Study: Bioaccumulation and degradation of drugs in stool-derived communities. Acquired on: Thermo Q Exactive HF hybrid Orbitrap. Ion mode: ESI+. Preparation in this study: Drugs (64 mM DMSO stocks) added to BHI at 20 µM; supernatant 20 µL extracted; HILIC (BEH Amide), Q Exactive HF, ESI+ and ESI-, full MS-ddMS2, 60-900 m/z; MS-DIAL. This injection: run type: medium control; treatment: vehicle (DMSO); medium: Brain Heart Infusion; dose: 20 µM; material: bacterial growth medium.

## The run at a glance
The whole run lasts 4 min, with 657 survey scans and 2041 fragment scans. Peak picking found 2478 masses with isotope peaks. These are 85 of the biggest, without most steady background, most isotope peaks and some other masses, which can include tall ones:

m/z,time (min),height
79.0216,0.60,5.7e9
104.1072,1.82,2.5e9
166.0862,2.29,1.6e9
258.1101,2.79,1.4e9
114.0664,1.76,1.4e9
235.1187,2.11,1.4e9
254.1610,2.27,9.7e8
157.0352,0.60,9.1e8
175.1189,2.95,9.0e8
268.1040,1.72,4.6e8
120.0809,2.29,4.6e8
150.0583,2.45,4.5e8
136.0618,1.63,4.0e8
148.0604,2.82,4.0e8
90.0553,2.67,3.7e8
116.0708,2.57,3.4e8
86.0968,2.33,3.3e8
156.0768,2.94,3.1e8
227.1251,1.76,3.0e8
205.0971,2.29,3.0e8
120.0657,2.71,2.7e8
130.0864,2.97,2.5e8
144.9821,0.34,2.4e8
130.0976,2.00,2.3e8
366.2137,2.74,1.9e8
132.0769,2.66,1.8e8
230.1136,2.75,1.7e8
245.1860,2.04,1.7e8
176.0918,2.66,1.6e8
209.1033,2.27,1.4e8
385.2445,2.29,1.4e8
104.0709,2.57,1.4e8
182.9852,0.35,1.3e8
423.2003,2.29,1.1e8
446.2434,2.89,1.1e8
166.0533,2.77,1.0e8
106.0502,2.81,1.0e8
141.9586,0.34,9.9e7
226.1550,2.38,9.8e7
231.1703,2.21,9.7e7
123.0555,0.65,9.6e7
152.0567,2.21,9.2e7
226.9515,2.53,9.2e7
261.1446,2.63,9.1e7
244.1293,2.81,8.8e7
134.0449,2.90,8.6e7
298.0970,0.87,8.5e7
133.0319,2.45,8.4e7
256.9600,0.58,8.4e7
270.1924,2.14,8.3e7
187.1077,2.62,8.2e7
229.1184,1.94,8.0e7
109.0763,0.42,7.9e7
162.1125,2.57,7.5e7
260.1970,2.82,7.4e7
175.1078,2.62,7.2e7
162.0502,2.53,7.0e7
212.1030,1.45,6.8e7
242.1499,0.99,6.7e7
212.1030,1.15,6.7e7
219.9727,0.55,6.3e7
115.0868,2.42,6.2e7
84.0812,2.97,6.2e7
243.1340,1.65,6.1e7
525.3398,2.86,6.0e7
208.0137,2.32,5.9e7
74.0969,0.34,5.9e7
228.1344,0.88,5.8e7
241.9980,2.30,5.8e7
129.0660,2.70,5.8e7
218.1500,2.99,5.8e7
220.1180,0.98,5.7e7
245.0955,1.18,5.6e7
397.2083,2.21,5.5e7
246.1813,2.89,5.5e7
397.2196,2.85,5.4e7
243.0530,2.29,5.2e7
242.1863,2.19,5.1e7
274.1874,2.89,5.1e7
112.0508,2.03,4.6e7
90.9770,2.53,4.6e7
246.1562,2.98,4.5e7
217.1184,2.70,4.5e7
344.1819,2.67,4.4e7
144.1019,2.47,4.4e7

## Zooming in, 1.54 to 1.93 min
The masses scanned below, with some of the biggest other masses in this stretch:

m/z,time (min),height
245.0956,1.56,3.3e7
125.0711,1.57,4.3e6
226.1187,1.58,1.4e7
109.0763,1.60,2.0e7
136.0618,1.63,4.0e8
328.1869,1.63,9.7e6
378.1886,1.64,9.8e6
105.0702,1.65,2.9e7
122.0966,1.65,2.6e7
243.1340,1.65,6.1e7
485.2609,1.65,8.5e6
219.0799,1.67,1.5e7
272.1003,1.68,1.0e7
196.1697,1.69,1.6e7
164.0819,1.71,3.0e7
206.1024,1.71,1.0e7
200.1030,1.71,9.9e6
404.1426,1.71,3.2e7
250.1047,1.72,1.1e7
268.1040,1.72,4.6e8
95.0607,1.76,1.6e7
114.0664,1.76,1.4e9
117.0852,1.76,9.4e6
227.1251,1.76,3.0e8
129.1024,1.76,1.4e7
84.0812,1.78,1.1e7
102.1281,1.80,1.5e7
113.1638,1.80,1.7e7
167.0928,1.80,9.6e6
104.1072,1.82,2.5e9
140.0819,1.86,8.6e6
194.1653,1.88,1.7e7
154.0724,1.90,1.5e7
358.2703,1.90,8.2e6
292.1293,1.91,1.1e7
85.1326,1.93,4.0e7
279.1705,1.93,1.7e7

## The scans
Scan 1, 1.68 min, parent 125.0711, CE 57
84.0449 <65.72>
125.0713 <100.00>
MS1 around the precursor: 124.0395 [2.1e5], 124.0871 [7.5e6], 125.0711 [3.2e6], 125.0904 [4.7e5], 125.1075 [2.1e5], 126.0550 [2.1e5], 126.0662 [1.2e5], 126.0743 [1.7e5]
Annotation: Ion formula C6H9N2O+; adduct and structure open. (p = 1.00).
Peak formulas, by exact mass: 84.0449 C4H6NO+ (loss of C2H3N); 125.0713 precursor

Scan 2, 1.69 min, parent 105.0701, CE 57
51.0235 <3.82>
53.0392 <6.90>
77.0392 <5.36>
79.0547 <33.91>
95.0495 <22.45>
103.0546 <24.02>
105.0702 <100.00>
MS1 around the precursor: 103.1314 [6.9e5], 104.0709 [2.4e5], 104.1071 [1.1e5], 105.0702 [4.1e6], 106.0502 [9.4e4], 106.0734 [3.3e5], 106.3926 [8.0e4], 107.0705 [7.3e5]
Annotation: Ion formula C8H9+; adduct and structure open. (p = 1.00).
Peak formulas, by exact mass: 51.0235 C4H3+ (loss of C4H6); 53.0392 C4H5+ (loss of C4H4); 77.0392 C6H5+ (loss of C2H4); 79.0547 C6H7+ (loss of C2H2); 105.0702 precursor

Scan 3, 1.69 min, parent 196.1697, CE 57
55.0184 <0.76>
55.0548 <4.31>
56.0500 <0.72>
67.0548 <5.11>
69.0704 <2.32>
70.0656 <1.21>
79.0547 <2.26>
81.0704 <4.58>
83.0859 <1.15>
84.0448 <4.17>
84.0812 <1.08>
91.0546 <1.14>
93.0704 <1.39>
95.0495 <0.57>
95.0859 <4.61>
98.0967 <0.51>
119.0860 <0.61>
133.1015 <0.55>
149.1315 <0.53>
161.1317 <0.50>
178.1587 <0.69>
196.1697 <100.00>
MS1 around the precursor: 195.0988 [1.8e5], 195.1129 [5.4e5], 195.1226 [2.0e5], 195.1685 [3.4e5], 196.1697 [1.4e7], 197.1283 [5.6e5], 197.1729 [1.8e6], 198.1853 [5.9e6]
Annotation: Ion formula C12H22NO+; adduct and structure open. (p = 1.00).
Peak formulas, by exact mass: 55.0184 C3H3O+; 55.0548 C4H7+; 56.0500 C3H6N+; 67.0548 C5H7+; 69.0704 C5H9+; 70.0656 C4H8N+; 79.0547 C6H7+; 81.0704 C6H9+; 83.0859 C6H11+; 84.0448 C4H6NO+; 84.0812 C5H10N+; 91.0546 C7H7+; 93.0704 C7H9+; 95.0495 C6H7O+; 95.0859 C7H11+; 98.0967 C6H12N+ (loss of C6H10O); 119.0860 C9H11+; 133.1015 C10H13+; 178.1587 C12H20N+ (loss of H2O); 196.1697 precursor

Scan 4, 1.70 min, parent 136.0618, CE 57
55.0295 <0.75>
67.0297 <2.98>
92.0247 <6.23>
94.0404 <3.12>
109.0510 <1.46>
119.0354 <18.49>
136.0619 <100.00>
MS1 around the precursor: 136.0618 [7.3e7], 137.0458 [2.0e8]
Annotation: Ion formula C5H6N5+; adduct and structure open. (p = 1.00).
Peak formulas, by exact mass: 55.0295 C2H3N2+ (loss of C3H3N3); 67.0297 C3H3N2+ (loss of C2H3N3); 92.0247 C4H2N3+ (loss of CH4N2); 94.0404 C4H4N3+ (loss of CH2N2); 109.0510 C4H5N4+ (loss of HCN); 119.0354 C5H3N4+ (loss of NH3); 136.0619 precursor

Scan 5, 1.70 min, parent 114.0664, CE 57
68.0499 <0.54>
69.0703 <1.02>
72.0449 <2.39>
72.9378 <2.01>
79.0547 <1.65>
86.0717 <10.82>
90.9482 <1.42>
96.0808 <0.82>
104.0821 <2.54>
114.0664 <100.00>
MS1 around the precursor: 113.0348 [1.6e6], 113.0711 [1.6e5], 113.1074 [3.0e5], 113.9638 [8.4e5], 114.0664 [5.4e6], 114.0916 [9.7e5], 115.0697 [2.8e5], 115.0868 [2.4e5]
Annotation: Ion formula C4H8N3O+; adduct and structure open. (p = 0.99). Class: Carboxylic acids and derivatives. Possibly formed in the source.
Peak formulas, by exact mass: 72.0449 C3H6NO+ (loss of CH2N2); 86.0717 C3H8N3+ (loss of CO); 114.0664 precursor

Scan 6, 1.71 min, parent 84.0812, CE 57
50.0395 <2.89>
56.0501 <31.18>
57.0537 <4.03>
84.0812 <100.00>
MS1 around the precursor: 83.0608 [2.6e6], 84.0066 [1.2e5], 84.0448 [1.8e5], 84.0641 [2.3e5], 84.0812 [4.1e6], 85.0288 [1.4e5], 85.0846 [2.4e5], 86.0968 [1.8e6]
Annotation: Ion formula C5H10N+; adduct and structure open. (p = 0.92).
Chance of each structure for C5H9N [M+H]+: 2-Methylbutyronitrile, CCC(C)C#N: 0.11; N-ethylcyclopropen-1-amine, CCNC1=CC1: 0.03; not listed: 0.86
Peak formulas, by exact mass: 56.0501 C3H6N+ (loss of C2H4); 84.0812 precursor

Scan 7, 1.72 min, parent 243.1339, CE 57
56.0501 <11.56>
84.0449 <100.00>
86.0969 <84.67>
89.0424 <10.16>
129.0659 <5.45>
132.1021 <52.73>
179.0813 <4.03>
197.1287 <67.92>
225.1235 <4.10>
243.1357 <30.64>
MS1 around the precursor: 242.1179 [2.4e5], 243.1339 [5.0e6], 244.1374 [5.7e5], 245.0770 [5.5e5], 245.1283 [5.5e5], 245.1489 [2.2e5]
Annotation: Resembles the [M+H]+ spectrum of Pyroglutamylvaline (CC(C)C(NC(=O)C1CCC(=O)N1)C(=O)O, m/z 229.1183); the precursor differs by +CH2. So [M+H]+ of C11H18N2O4. Most simply one more CH2 (methylated form or homolog), position undetermined. The link is tentative.
Peak formulas, by exact mass: 56.0501 C3H6N+; 84.0449 C4H6NO+; 86.0969 C5H12N+; 129.0659 C5H9N2O2+; 132.1021 C6H14NO2+; 197.1287 C10H17N2O2+ (loss of CH2O2); 225.1235 C11H17N2O3+ (loss of H2O); 243.1357 precursor

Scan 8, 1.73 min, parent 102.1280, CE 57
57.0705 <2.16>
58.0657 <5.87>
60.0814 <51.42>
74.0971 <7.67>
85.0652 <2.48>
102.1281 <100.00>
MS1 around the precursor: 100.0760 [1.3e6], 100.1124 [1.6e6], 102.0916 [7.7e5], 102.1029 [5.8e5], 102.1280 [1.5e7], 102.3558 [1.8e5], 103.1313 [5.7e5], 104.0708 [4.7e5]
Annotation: Ion formula C6H16N+; adduct and structure open. (p = 1.00).
Peak formulas, by exact mass: 57.0705 C4H9+ (loss of C2H7N); 58.0657 C3H8N+ (loss of C3H8); 60.0814 C3H10N+ (loss of C3H6); 74.0971 C4H12N+ (loss of C2H4); 102.1281 precursor

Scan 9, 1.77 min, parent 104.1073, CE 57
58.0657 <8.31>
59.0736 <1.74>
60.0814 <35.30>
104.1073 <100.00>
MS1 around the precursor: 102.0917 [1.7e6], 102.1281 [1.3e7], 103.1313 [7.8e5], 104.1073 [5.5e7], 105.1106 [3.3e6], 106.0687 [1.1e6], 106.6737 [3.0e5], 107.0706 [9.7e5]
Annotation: C5H14NO, seen as [M]+; assigned to Choline, C[N+](C)(C)CCO. (p = 0.93).
Chance of each structure for C5H14NO [M]+: Choline, C[N+](C)(C)CCO: 0.93; not listed: 0.07
Peak formulas, by exact mass: 58.0657 C3H8N+ dimethyliminium; 60.0814 C3H10N+ protonated trimethylamine; 104.1073 precursor

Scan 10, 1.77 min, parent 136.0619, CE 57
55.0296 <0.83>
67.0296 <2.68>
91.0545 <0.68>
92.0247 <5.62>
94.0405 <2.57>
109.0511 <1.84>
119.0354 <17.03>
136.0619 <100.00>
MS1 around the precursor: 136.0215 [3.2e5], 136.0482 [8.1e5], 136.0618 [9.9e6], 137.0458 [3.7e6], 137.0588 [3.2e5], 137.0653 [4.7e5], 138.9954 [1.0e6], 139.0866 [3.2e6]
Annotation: Ion formula C5H6N5+; adduct and structure open. (p = 1.00). Class: Imidazopyrimidines. Possibly formed in the source.
Peak formulas, by exact mass: 55.0296 C2H3N2+ (loss of C3H3N3); 67.0296 C3H3N2+ (loss of C2H3N3); 92.0247 C4H2N3+ (loss of CH4N2); 94.0405 C4H4N3+ (loss of CH2N2); 109.0511 C4H5N4+ (loss of HCN); 119.0354 C5H3N4+ (loss of NH3); 136.0619 precursor

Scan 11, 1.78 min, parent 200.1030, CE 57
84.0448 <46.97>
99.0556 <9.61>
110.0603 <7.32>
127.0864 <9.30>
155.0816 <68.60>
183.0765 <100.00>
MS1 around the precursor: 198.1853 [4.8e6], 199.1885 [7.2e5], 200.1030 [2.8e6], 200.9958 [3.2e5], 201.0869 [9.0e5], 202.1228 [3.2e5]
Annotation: Ion formula C8H14N3O3+; adduct and structure open. (p = 0.99).
Chance of each structure for C8H13N3O3 [M+H]+: 3-[(2S,5S)-5-methyl-3,6-dioxopiperazin-2-yl]propanamide, CC1NC(=O)C(CCC(N)=O)NC1=O: 0.27; not listed: 0.73
Peak formulas, by exact mass: 84.0448 C4H6NO+; 99.0556 C4H7N2O+; 110.0603 C6H8NO+ (loss of C2H6N2O2); 127.0864 C6H11N2O+ (loss of C2H3NO2); 155.0816 C7H11N2O2+ (loss of CH3NO); 183.0765 C8H11N2O3+ (loss of NH3)

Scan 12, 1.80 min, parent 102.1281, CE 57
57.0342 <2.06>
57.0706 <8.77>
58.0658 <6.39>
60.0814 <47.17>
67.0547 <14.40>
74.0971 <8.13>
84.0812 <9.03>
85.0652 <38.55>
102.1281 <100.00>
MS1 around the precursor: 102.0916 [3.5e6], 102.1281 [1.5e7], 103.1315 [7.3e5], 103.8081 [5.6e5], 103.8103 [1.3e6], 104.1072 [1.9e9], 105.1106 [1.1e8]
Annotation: Ion formula C6H16N+; adduct and structure open. (p = 0.99). Class: Organonitrogen compounds.
Peak formulas, by exact mass: 57.0706 C4H9+ (loss of C2H7N); 58.0658 C3H8N+ (loss of C3H8); 60.0814 C3H10N+ (loss of C3H6); 74.0971 C4H12N+ (loss of C2H4); 102.1281 precursor

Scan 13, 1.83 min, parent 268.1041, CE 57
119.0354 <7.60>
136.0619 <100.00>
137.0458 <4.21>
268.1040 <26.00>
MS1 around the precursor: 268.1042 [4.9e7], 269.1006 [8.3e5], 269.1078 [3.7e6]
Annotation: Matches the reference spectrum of Adenosine. Formula C10H13N5O4, ion [M+H]+, structure Nc1ncnc2c1ncn2C1OC(CO)C(O)C1O.
Peak formulas, by exact mass: 119.0354 C5H3N4+; 136.0619 C5H6N5+ protonated adenine; 137.0458 C5H5N4O+; 268.1040 precursor

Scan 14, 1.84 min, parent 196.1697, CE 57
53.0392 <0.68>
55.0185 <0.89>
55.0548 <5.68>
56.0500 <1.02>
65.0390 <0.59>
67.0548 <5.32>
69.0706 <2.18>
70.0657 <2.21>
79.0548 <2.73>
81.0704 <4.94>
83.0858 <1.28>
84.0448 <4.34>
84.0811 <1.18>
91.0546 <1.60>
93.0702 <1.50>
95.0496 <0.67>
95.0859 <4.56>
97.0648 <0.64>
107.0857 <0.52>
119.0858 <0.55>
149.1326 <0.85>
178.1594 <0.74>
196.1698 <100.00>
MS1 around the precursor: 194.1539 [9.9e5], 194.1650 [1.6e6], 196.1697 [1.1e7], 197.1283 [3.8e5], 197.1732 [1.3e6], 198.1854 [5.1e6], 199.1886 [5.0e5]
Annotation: C12H22NO+; most likely C12H21NO as [M+H]+. No structure assigned. (p = 0.74).
Chance of each structure for C12H21NO [M+H]+: 5-[(E)-oct-1-enyl]pyrrolidin-2-one, CCCCCCC=CC1CCC(=O)N1: 0.16; not listed: 0.84
Peak formulas, by exact mass: 53.0392 C4H5+; 55.0185 C3H3O+; 55.0548 C4H7+; 56.0500 C3H6N+; 65.0390 C5H5+; 67.0548 C5H7+; 69.0706 C5H9+; 70.0657 C4H8N+; 79.0548 C6H7+; 81.0704 C6H9+; 83.0858 C6H11+; 84.0448 C4H6NO+; 84.0811 C5H10N+; 91.0546 C7H7+; 93.0702 C7H9+; 95.0496 C6H7O+; 95.0859 C7H11+; 97.0648 C6H9O+ (loss of C6H13N); 107.0857 C8H11+ (loss of C4H11NO); 119.0858 C9H11+; 149.1326 C11H17+ (loss of CH5NO); 178.1594 C12H20N+ (loss of H2O); 196.1698 precursor

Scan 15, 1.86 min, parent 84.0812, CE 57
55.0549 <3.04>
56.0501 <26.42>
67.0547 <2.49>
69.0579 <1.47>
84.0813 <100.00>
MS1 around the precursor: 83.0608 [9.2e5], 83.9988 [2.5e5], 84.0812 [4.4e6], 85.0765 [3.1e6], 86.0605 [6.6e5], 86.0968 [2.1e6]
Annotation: Ion formula C5H10N+; adduct and structure open. (p = 1.00).
Chance of each structure: Prolinol, OCC1CCCN1 as [M+H-H2O]+: 0.14; piperidin-3-ol, OC1CCCNC1 as [M+H-H2O]+: 0.10; Tetrahydropyridine, C1=CNCCC1 as [M+H]+: 0.05; not listed: 0.71
Peak formulas, by exact mass: 55.0549 C4H7+ (loss of CH3N); 56.0501 C3H6N+ (loss of C2H4); 67.0547 C5H7+ (loss of NH3); 84.0813 precursor

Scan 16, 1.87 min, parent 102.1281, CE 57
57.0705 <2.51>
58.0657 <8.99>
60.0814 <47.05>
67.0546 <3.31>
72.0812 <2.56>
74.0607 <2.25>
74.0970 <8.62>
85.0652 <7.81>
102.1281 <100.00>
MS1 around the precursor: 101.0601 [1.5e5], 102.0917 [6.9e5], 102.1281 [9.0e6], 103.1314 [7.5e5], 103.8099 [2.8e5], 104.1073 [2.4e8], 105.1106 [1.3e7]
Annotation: Ion formula C6H16N+; adduct and structure open. (p = 1.00).
Peak formulas, by exact mass: 57.0705 C4H9+ (loss of C2H7N); 58.0657 C3H8N+ (loss of C3H8); 60.0814 C3H10N+ (loss of C3H6); 72.0812 C4H10N+ (loss of C2H6); 74.0970 C4H12N+ (loss of C2H4); 102.1281 precursor

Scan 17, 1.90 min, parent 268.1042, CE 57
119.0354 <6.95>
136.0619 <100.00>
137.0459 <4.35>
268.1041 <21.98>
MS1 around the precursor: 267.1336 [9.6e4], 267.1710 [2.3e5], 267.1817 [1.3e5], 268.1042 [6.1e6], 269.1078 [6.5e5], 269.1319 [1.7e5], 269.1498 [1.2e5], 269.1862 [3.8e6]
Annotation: [M+H]+ of Adenosine (C10H13N5O4); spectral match. Nc1ncnc2c1ncn2C1OC(CO)C(O)C1O.
Peak formulas, by exact mass: 119.0354 C5H3N4+; 136.0619 C5H6N5+ protonated adenine; 137.0459 C5H5N4O+; 268.1041 precursor

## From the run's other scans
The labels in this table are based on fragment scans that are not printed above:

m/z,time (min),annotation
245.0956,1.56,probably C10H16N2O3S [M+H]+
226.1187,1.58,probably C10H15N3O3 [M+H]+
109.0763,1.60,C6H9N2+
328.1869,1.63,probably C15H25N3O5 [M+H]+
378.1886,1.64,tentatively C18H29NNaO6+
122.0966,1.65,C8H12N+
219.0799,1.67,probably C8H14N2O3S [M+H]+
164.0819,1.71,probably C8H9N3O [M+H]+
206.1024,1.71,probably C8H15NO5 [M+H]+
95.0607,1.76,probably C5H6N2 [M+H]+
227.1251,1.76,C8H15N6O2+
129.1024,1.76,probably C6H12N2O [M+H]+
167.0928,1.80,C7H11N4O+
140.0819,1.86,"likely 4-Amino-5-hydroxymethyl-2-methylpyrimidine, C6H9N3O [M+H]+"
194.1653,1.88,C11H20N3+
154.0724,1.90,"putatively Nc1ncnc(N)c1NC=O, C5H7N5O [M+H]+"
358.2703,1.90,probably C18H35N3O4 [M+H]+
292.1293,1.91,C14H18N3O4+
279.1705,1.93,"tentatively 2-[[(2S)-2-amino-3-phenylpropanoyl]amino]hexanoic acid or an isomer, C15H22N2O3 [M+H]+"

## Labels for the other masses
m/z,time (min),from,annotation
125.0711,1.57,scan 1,C6H9N2O+
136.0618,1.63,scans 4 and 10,C5H6N5+
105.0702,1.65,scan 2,C8H9+
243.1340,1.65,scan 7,probably C11H18N2O4 [M+H]+
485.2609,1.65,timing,probably [2M+H]+ of the molecule that gives 243.1340 (C11H18N2O4)
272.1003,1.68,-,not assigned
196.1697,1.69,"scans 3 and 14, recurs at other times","probably C12H21NO [M+H]+ (perhaps background, or a peak's tail)"
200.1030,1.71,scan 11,C8H14N3O3+
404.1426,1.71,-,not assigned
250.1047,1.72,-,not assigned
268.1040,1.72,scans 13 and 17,"putatively Adenosine, C10H13N5O4 [M+H]+"
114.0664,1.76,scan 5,C4H8N3O+
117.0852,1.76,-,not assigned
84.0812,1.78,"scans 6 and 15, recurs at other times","C5H10N+ (perhaps background, or a peak's tail)"
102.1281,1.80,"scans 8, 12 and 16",C6H16N+
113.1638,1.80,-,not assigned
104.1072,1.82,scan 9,"Choline, C5H14NO [M]+"
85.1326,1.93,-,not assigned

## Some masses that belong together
- At 1.65 min, 2 masses probably come from one molecule, C11H18N2O4: 243.1340 [M+H]+ and 485.2609 [2M+H]+.